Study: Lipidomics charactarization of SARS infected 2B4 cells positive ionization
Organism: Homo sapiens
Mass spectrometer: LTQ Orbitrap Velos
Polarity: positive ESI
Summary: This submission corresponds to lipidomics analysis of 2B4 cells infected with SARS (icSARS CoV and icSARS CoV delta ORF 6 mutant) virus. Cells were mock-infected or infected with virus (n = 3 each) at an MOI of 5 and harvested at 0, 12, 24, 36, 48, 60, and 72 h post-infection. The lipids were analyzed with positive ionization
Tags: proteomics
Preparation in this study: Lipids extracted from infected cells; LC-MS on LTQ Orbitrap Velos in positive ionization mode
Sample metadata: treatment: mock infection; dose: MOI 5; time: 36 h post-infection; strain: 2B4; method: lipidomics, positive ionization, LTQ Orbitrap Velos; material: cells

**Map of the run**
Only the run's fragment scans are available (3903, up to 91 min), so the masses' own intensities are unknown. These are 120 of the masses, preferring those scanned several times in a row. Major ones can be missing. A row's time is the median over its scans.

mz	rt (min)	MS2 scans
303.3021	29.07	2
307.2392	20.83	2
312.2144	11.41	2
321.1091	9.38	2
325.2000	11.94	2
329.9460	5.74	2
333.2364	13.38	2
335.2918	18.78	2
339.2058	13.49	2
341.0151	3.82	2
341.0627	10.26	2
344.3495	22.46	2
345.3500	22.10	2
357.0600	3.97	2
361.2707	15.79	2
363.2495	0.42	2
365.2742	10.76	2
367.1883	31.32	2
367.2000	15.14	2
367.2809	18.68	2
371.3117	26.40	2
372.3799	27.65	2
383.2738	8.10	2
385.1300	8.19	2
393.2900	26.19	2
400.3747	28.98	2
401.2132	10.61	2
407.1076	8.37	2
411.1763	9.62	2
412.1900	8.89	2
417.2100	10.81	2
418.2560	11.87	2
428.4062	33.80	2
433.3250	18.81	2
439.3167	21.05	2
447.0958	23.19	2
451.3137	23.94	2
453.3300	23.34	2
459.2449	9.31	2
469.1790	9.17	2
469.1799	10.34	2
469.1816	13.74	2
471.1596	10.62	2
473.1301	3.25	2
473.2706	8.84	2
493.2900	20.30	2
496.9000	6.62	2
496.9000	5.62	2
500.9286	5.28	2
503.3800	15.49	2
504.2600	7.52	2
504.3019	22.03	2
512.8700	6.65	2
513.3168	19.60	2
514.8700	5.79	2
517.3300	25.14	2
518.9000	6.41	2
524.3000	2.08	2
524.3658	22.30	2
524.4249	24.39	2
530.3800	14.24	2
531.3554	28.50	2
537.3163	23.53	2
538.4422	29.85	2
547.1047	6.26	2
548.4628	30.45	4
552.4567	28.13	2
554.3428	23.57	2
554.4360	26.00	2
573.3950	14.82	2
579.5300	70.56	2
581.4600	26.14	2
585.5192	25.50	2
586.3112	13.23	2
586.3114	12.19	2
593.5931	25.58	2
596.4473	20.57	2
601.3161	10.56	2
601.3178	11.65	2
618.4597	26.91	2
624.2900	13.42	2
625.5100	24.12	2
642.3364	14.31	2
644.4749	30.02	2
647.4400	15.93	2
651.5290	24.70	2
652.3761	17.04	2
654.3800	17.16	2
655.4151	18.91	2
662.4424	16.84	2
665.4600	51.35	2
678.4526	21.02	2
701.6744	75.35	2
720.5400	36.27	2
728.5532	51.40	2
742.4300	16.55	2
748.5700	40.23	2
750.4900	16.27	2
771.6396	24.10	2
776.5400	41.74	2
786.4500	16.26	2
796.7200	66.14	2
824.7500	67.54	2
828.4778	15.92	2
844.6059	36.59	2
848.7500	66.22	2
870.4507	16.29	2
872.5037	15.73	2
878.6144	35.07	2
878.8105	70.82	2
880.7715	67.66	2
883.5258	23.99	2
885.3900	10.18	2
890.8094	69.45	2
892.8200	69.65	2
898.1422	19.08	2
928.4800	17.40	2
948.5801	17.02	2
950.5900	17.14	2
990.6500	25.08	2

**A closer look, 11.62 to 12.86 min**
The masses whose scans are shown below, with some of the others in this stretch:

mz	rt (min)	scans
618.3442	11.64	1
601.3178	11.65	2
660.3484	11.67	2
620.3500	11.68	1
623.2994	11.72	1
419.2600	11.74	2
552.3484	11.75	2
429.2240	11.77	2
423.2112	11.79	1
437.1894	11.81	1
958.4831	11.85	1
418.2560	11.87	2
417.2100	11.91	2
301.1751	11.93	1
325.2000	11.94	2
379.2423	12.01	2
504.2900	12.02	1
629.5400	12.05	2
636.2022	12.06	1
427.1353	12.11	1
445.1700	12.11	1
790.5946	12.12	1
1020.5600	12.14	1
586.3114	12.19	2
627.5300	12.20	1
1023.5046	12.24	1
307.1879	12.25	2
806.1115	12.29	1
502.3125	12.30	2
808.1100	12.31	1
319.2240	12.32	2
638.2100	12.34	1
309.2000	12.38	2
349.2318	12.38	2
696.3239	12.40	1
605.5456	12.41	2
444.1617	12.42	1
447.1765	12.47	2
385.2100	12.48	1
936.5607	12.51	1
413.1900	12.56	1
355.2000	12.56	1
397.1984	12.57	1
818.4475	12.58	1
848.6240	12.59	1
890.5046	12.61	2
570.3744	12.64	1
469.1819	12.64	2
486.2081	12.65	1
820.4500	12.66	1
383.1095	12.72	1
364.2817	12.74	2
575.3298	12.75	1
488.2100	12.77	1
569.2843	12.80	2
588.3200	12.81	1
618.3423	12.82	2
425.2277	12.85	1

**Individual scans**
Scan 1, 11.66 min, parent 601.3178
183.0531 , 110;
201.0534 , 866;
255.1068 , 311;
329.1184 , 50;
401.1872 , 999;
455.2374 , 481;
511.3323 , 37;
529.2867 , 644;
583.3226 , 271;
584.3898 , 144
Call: Composition C30H49O12+; not identified further. This scan alone may not settle the call. Much of the strong signal is not assigned to this ion.

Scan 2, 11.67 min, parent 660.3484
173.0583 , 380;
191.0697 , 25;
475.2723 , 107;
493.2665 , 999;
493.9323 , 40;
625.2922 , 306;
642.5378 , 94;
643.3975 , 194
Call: Composition C39H50NO8+; not identified further. This scan alone may not settle the call.

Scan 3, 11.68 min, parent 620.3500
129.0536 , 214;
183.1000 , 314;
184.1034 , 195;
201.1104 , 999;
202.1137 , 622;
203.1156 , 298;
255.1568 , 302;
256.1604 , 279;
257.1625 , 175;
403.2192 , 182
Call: [M+NH4]+ of C30H48O12; best candidate, uncertain: (AA-BD)3 cyclic, O=C1CCCCC(=O)OCCCCOC(=O)CCCCC(=O)OCCCCOC(=O)CCCCC(=O)OCCCCO1. The selected precursor is its M+2 isotope peak.

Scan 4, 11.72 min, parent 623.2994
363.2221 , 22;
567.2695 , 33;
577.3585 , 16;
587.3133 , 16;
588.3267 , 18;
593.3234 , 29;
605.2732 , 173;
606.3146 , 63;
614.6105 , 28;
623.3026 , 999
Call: Ion formula probably C30H48NaO12+. This scan alone may not settle the call.

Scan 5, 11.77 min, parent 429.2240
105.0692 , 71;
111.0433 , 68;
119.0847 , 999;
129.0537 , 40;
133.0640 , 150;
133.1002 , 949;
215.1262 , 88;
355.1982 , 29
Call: Ion formula probably C25H33O6+. This ion alone may not settle the call.
Peaks:
- 215.1262 C11H19O4+
- 133.1002 C10H13+
- 133.0640 C9H9O+
- 119.0847 C9H11+
- 111.0433 C6H7O2+
- 105.0692 C8H9+

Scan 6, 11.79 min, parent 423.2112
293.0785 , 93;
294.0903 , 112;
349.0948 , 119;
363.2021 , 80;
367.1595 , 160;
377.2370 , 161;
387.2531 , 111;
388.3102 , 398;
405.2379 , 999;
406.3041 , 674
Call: Ion formula probably C24H32NaO5+. This ion alone may not settle the call. Much of the strong signal is not assigned to this ion.

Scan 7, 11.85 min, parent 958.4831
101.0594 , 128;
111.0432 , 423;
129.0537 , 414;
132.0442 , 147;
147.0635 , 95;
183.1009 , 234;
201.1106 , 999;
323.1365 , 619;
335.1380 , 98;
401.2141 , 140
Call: By mass alone: 129.0537 C6H9O3+, 111.0432 C6H7O2+, 101.0594 C5H9O2+.

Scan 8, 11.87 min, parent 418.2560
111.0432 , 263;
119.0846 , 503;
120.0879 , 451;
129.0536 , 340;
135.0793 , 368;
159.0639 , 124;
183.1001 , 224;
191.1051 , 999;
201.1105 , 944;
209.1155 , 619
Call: C24H36NO5+; most likely C24H32O5 as [M+NH4]+. No structure assigned. Likely class: Benzene and substituted derivatives.
Possible structures for C24H32O5 [M+NH4]+ (probability):
- 17% CC(C)OCC(O)COc1ccc(C(C)(C)c2ccc(OCC3CO3)cc2)cc1 (in silico)
- 15% CCCOCC(O)COc1ccc(C(C)(C)c2ccc(OCC3CO3)cc2)cc1
- 68% other
Peaks:
- 209.1155 C12H17O3+
- 201.1105 C10H17O4+
- 191.1051 C12H15O2+
- 183.1001 C10H15O3+
- 159.0639 C7H11O4+
- 135.0793 C9H11O+
- 129.0536 C6H9O3+
- 119.0846 C9H11+
- 111.0432 C6H7O2+

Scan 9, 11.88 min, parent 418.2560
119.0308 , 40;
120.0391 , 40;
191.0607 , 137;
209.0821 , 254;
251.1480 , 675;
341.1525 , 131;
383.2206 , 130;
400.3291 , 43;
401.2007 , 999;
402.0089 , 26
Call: Composition C24H36NO5+; not identified further. This scan alone may not settle the call. Much of the strong signal is not assigned to this ion.

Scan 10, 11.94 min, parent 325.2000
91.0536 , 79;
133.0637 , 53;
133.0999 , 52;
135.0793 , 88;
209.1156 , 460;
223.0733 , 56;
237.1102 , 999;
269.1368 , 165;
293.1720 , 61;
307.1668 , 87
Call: Formula only (level 4): ion C19H28NNaO2+; adduct uncertain.
Peaks:
- 269.1368 C15H20NNaO2+•
- 237.1102 C14H16NNaO+•
- 209.1156 C13H16NNa+•
- 135.0793 C9H11O+
- 133.0999 C10H13+
- 133.0637 C9H9O+
- 91.0536 C7H7+

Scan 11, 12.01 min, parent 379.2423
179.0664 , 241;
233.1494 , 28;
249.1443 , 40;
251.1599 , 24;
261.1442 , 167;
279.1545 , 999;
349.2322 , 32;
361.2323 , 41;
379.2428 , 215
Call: Ion formula probably C20H36NaO5+.
Peaks:
- 379.2428 C20H36NaO5+ precursor
- 361.2323 C20H34NaO4+
- 279.1545 C14H24NaO4+
- 261.1442 C14H22NaO3+
- 179.0664 C8H12NaO3+

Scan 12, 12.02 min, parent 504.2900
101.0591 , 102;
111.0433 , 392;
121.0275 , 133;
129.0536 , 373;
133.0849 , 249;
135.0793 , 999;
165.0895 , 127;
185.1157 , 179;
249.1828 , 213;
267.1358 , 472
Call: Tentative formulas, best first: C28H42NO7+ 0.39. By mass alone: 135.0793 C9H11O+, 133.0849 C6H13O3+, 129.0536 C6H9O3+, 111.0433 C6H7O2+, 101.0591 C5H9O2+. Commonly read as 133.0849 (polyethylene glycol unit), though other structures fit.

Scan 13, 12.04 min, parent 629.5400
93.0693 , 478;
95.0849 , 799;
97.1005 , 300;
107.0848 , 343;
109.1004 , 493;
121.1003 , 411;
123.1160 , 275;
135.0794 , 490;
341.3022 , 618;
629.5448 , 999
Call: Tentative formulas, best first: C36H73N2O6+ 0.55. Assuming C36H73N2O6+: fragment formulas: 341.3022 C21H41O3+, 135.0794 C9H11O+, 123.1160 C9H15+, 121.1003 C9H13+, 109.1004 C8H13+, 107.0848 C8H11+, 97.1005 C7H13+, 95.0849 C7H11+, 93.0693 C7H9+.

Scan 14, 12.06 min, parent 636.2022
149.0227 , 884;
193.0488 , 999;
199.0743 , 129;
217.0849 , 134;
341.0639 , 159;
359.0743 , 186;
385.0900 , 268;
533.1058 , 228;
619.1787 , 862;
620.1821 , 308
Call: C33H34NO12+; most likely C33H30O12 as [M+NH4]+. No structure assigned.
Peaks:
- 385.0900 C20H17O8+
- 359.0743 C18H15O8+
- 341.0639 C18H13O7+
- 217.0849 C13H13O3+
- 199.0743 C13H11O2+
- 193.0488 C10H9O4+
- 149.0227 C8H5O3+

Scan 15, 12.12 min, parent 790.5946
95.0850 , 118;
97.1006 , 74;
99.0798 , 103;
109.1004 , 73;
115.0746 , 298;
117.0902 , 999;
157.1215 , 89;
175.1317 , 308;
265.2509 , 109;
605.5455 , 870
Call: By mass alone: 157.1215 C9H17O2+, 117.0902 C6H13O2+, 115.0746 C6H11O2+, 109.1004 C8H13+, 99.0798 C6H11O+, 97.1006 C7H13+, 95.0850 C7H11+.

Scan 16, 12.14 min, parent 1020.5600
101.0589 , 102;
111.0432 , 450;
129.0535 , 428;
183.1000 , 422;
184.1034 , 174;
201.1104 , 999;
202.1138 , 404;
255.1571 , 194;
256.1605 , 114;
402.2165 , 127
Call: Ion formula probably C50H84NO20+. The selected precursor is its M+2 isotope peak.

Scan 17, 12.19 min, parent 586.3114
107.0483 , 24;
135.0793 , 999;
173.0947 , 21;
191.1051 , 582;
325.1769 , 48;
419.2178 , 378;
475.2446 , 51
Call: C36H44NO6+; most likely C36H40O6 as [M+NH4]+. No structure assigned. Likely class: Benzene and substituted derivatives.
Possible structures for C36H40O6 [M+NH4]+ (probability):
- 56% CC(C)(c1ccc(O)cc1)c1ccc(OCC(O)COc2ccc(C(C)(C)c3ccc(OCC4CO4)cc3)cc2)cc1
- 12% CC1(C)c2ccc(cc2)OCC(O)COc2ccc(cc2)C(C)(C)c2ccc(cc2)OCC(O)COc2ccc1cc2
- 32% other
Peaks:
- 475.2446 C30H35O5+
- 419.2178 C27H31O4+
- 325.1769 C21H25O3+
- 191.1051 C12H15O2+
- 135.0793 C9H11O+

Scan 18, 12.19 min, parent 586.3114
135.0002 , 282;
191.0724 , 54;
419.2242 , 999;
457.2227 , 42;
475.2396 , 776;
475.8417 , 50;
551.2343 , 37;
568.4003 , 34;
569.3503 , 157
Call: Composition C36H44NO6+; not identified further. This scan alone may not settle the call.

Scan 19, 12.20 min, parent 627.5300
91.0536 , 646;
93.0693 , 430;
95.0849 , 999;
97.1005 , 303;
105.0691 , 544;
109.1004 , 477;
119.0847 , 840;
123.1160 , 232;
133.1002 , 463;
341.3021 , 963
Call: C41H71O4+; most likely C41H72O5 as [M+H-H2O]+. No structure assigned. Likely class: Glycerolipids.
Peaks:
- 341.3021 C21H41O3+
- 133.1002 C10H13+
- 123.1160 C9H15+
- 119.0847 C9H11+
- 109.1004 C8H13+
- 105.0691 C8H9+
- 97.1005 C7H13+
- 95.0849 C7H11+
- 93.0693 C7H9+
- 91.0536 C7H7+

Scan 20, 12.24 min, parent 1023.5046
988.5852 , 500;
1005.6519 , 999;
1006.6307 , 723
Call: Ion formula probably C50H80NaO20+. This ion alone may not settle the call.

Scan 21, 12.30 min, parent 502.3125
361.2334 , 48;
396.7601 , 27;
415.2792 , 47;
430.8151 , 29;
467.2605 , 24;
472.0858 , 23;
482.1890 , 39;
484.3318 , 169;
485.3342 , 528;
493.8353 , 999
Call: Ion formula probably C29H44NO6+. This scan alone may not settle the call. Much of the strong signal is not assigned to this ion.

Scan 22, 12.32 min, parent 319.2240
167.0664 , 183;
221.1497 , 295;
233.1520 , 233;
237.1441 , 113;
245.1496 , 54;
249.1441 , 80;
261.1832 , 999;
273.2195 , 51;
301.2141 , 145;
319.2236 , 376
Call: Composition C20H31O3+; not identified further.
Peaks:
- 319.2236 C20H31O3+ precursor
- 301.2141 C20H29O2+
- 273.2195 C19H29O+
- 261.1832 C17H25O2+
- 233.1520 C15H21O2+

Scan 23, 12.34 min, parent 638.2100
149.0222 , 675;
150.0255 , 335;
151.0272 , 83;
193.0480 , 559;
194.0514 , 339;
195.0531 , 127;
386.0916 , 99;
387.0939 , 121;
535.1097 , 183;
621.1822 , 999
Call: Tentative formulas, best first: C29H34F2N3O11+ 0.13; C35H32N3O9+ 0.08.

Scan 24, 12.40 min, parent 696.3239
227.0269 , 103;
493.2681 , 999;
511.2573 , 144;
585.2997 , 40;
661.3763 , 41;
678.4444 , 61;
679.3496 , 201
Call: Level 4: C38H42FN7O5 | [M+H]+.

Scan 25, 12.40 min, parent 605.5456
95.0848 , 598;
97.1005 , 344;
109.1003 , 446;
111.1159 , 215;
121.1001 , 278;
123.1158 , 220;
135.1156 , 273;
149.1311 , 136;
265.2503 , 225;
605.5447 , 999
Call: C39H73O4+; most likely C39H74O5 as [M+H-H2O]+. No structure assigned. Likely class: Glycerolipids.
Peaks:
- 605.5447 C39H73O4+ precursor
- 265.2503 C18H33O+
- 149.1311 C11H17+
- 135.1156 C10H15+
- 123.1158 C9H15+
- 121.1001 C9H13+
- 111.1159 C8H15+
- 109.1003 C8H13+
- 97.1005 C7H13+
- 95.0848 C7H11+

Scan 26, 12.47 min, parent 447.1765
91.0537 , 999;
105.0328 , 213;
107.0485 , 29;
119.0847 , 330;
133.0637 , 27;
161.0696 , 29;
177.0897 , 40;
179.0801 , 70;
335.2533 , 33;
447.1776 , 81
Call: By mass alone: 119.0847 C9H11+, 91.0537 C7H7+. Commonly read as 91.0537 (benzyl or tropylium), though other structures fit.

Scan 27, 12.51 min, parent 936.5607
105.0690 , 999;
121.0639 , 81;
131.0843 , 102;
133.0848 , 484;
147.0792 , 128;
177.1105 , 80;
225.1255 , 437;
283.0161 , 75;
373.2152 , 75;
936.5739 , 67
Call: By mass alone: 133.0848 C6H13O3+, 131.0843 C10H11+, 121.0639 C8H9O+, 105.0690 C8H9+. Commonly read as 133.0848 (polyethylene glycol unit), though other structures fit.

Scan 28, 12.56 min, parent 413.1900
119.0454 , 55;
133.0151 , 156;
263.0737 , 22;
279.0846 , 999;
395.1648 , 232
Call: Ion formula probably C22H30NaO6+. This scan alone may not settle the call.
Peaks:
- 279.0846 C14H15O6+
- 119.0454 C6H8NaO+

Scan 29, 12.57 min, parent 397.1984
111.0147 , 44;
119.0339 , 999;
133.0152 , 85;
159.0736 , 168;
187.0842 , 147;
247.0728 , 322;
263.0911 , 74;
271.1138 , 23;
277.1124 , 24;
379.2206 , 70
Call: Ion formula probably C24H29O5+. This scan alone may not settle the call.
Peaks:
- 119.0339 C4H7O4+

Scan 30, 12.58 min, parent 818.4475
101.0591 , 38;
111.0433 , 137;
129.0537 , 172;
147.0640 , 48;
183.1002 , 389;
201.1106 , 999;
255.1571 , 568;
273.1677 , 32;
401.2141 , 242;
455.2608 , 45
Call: C40H68NO16+; most likely C40H64O16 as [M+NH4]+. No structure assigned.
Possible structures for C40H64O16 [M+NH4]+ (probability):
- 36% O=C1CCCCC(=O)OCCCCOC(=O)CCCCC(=O)OCCCCOC(=O)CCCCC(=O)OCCCCOC(=O)CCCCC(=O)OCCCCO1
- 64% other
Peaks:
- 455.2608 C24H39O8+
- 401.2141 C20H33O8+
- 255.1571 C14H23O4+
- 201.1106 C10H17O4+
- 183.1002 C10H15O3+
- 147.0640 C6H11O4+
- 129.0537 C6H9O3+
- 111.0433 C6H7O2+

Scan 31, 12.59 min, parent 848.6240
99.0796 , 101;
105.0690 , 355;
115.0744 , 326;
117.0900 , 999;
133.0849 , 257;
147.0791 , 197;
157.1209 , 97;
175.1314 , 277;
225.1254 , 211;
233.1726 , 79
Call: Likely CC(O)COC(C)COC(C)COC(C)COC(C)COC(C)COC(C)COC(C)COC(C)COC(C)COC(C)COC(C)COC(C)COC(C)CO (C42H86O15, [M+NH4]+). Likely class: Organooxygen compounds.
Possible structures for C42H86O15 [M+NH4]+ (probability):
- 73% CC(O)COC(C)COC(C)COC(C)COC(C)COC(C)COC(C)COC(C)COC(C)COC(C)COC(C)COC(C)COC(C)COC(C)CO
- 5% OCCCOCCCOCCCOCCCOCCCOCCCOCCCOCCCOCCCOCCCOCCCOCCCOCCCOCCCO
- 22% other
Peaks:
- 233.1726 C12H25O4+
- 225.1254 C16H17O+
- 175.1314 C9H19O3+
- 157.1209 C9H17O2+
- 147.0791 C10H11O+
- 133.0849 C6H13O3+
- 117.0900 C6H13O2+
- 115.0744 C6H11O2+
- 105.0690 C8H9+
- 99.0796 C6H11O+

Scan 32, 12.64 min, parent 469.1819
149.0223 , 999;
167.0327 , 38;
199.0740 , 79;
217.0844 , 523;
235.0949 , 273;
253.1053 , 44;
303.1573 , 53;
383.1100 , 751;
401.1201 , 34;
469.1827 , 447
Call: Ion formula probably C26H29O8+.
Peaks:
- 469.1827 C26H29O8+ precursor
- 383.1100 C21H19O7+
- 303.1573 C18H23O4+
- 253.1053 C13H17O5+
- 235.0949 C13H15O4+
- 217.0844 C13H13O3+
- 199.0740 C13H11O2+
- 149.0223 C8H5O3+

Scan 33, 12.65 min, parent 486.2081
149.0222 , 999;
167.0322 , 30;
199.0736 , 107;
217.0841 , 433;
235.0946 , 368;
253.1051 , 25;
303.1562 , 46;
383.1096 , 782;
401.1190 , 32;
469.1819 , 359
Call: C26H32NO8+; most likely C26H28O8 as [M+NH4]+. No structure assigned.
Possible structures for C26H28O8 [M+NH4]+ (probability):
- 23% CC1(C)COC(=O)c2ccc(cc2)C(=O)OCC(C)(C)COC(=O)c2ccc(cc2)C(=O)OC1
- 20% CC1(C)COC(=O)c2cccc(c2)C(=O)OCC(C)(C)COC(=O)c2cccc(c2)C(=O)OC1
- 17% CC1(C)COC(=O)c2ccccc2C(=O)OCC(C)(C)COC(=O)c2ccccc2C(=O)OC1
- 4% O=C1OCCCCCOC(=O)c2ccc(cc2)C(=O)OCCCCCOC(=O)c2ccc1cc2
- 36% other
Peaks:
- 469.1819 C26H29O8+
- 383.1096 C21H19O7+
- 303.1562 C18H23O4+
- 235.0946 C13H15O4+
- 217.0841 C13H13O3+
- 199.0736 C13H11O2+
- 149.0222 C8H5O3+

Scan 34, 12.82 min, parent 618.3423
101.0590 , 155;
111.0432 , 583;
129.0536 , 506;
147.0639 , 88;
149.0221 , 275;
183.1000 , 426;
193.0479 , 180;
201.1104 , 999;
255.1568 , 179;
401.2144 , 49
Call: (AA-BD)3 cyclic, O=C1CCCCC(=O)OCCCCOC(=O)CCCCC(=O)OCCCCOC(=O)CCCCC(=O)OCCCCO1 or a close isomer (C30H48O12, [M+NH4]+). Likely class: Carboxylic acids and derivatives.
Possible structures for C30H48O12 [M+NH4]+ (probability):
- 40% (AA-BD)3 cyclic, O=C1CCCCC(=O)OCCCCOC(=O)CCCCC(=O)OCCCCOC(=O)CCCCC(=O)OCCCCO1
- 60% other
Peaks:
- 401.2144 C20H33O8+
- 255.1568 C14H23O4+
- 201.1104 C10H17O4+
- 193.0479 C10H9O4+
- 183.1000 C10H15O3+
- 149.0221 C8H5O3+
- 147.0639 C6H11O4+
- 129.0536 C6H9O3+
- 111.0432 C6H7O2+
- 101.0590 C5H9O2+

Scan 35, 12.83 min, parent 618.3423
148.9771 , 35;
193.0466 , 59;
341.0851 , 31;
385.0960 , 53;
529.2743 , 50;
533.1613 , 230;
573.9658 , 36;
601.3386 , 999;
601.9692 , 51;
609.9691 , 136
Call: Composition C30H52NO12+; not identified further. This scan alone may not settle the call. Much of the strong signal is not assigned to this ion.

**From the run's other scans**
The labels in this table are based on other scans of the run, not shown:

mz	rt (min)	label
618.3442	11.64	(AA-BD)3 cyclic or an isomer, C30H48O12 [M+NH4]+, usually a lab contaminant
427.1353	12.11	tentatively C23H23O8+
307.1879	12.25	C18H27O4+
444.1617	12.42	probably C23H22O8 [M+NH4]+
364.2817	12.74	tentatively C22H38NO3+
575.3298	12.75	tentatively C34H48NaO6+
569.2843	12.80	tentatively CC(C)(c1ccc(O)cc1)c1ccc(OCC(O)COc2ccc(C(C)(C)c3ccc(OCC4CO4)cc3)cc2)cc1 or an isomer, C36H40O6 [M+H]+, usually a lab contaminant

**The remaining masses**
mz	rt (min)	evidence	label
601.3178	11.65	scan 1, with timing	probably [M+H]+ of the molecule that gives 618.3442 ((AA-BD)3 cyclic or an isomer), usually a lab contaminant
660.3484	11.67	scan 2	probably C39H50NO8+
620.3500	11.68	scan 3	perhaps an isotope peak of C30H52NO12+
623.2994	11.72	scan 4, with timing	probably [M+Na]+ of the molecule that gives 618.3442 ((AA-BD)3 cyclic or an isomer), usually a lab contaminant
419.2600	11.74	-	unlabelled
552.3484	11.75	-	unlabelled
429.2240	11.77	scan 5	tentatively C25H33O6+
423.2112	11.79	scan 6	tentatively C24H32NaO5+ (the spectrum may be mixed)
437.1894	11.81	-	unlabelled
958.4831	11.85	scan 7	unlabelled
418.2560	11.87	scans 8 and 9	probably C24H32O5 [M+NH4]+
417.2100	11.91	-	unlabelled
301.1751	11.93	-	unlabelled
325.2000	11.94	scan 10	C19H28NNaO2+
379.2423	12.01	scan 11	tentatively C20H36NaO5+
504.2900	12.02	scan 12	unlabelled
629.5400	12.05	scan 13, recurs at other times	unlabelled (perhaps background, or a peak's tail)
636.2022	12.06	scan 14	probably C33H30O12 [M+NH4]+
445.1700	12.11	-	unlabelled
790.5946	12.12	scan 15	unlabelled
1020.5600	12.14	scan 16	perhaps an isotope peak of C50H84NO20+
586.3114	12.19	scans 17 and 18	probably C36H40O6 [M+NH4]+
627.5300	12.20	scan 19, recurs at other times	probably C41H72O5 [M+H-H2O]+ (perhaps background, or a peak's tail)
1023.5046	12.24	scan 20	tentatively C50H80NaO20+
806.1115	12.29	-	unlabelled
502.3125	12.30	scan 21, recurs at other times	tentatively C29H44NO6+ (the spectrum may be mixed) (perhaps background, or a peak's tail)
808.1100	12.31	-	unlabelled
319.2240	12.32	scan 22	C20H31O3+
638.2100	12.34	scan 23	unlabelled
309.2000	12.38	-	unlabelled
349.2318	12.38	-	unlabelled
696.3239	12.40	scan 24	probably C38H42FN7O5 [M+H]+
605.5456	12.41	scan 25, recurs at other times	probably C39H74O5 [M+H-H2O]+ (perhaps background, or a peak's tail)
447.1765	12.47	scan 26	unlabelled
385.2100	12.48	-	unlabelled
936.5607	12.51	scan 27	unlabelled
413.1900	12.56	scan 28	tentatively C22H30NaO6+
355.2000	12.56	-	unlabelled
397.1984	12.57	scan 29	tentatively C24H29O5+
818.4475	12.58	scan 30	probably C40H64O16 [M+NH4]+
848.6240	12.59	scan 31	likely CC(O)COC(C)COC(C)COC(C)COC(C)COC(C)COC(C)COC(C)COC(C)COC(C)COC(C)COC(C)COC(C)COC(C)CO, C42H86O15 [M+NH4]+, usually a lab contaminant
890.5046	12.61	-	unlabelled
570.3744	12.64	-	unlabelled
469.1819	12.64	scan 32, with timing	probably [M+H]+ of the molecule that gives 486.2081 (C26H28O8)
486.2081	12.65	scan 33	probably C26H28O8 [M+NH4]+
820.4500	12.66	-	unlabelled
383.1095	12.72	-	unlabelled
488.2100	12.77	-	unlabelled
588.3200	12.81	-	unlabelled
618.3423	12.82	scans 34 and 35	(AA-BD)3 cyclic or an isomer, C30H48O12 [M+NH4]+, usually a lab contaminant
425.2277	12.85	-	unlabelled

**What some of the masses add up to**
- At 11.64 min, 3 masses probably come from one molecule, (AA-BD)3 cyclic or an isomer (C30H48O12), usually a lab contaminant: 618.3442 [M+NH4]+, 601.3178 [M+H]+ and 623.2994 [M+Na]+.
- At 12.65 min, 2 masses probably come from one molecule, C26H28O8: 486.2081 [M+NH4]+ and 469.1819 [M+H]+.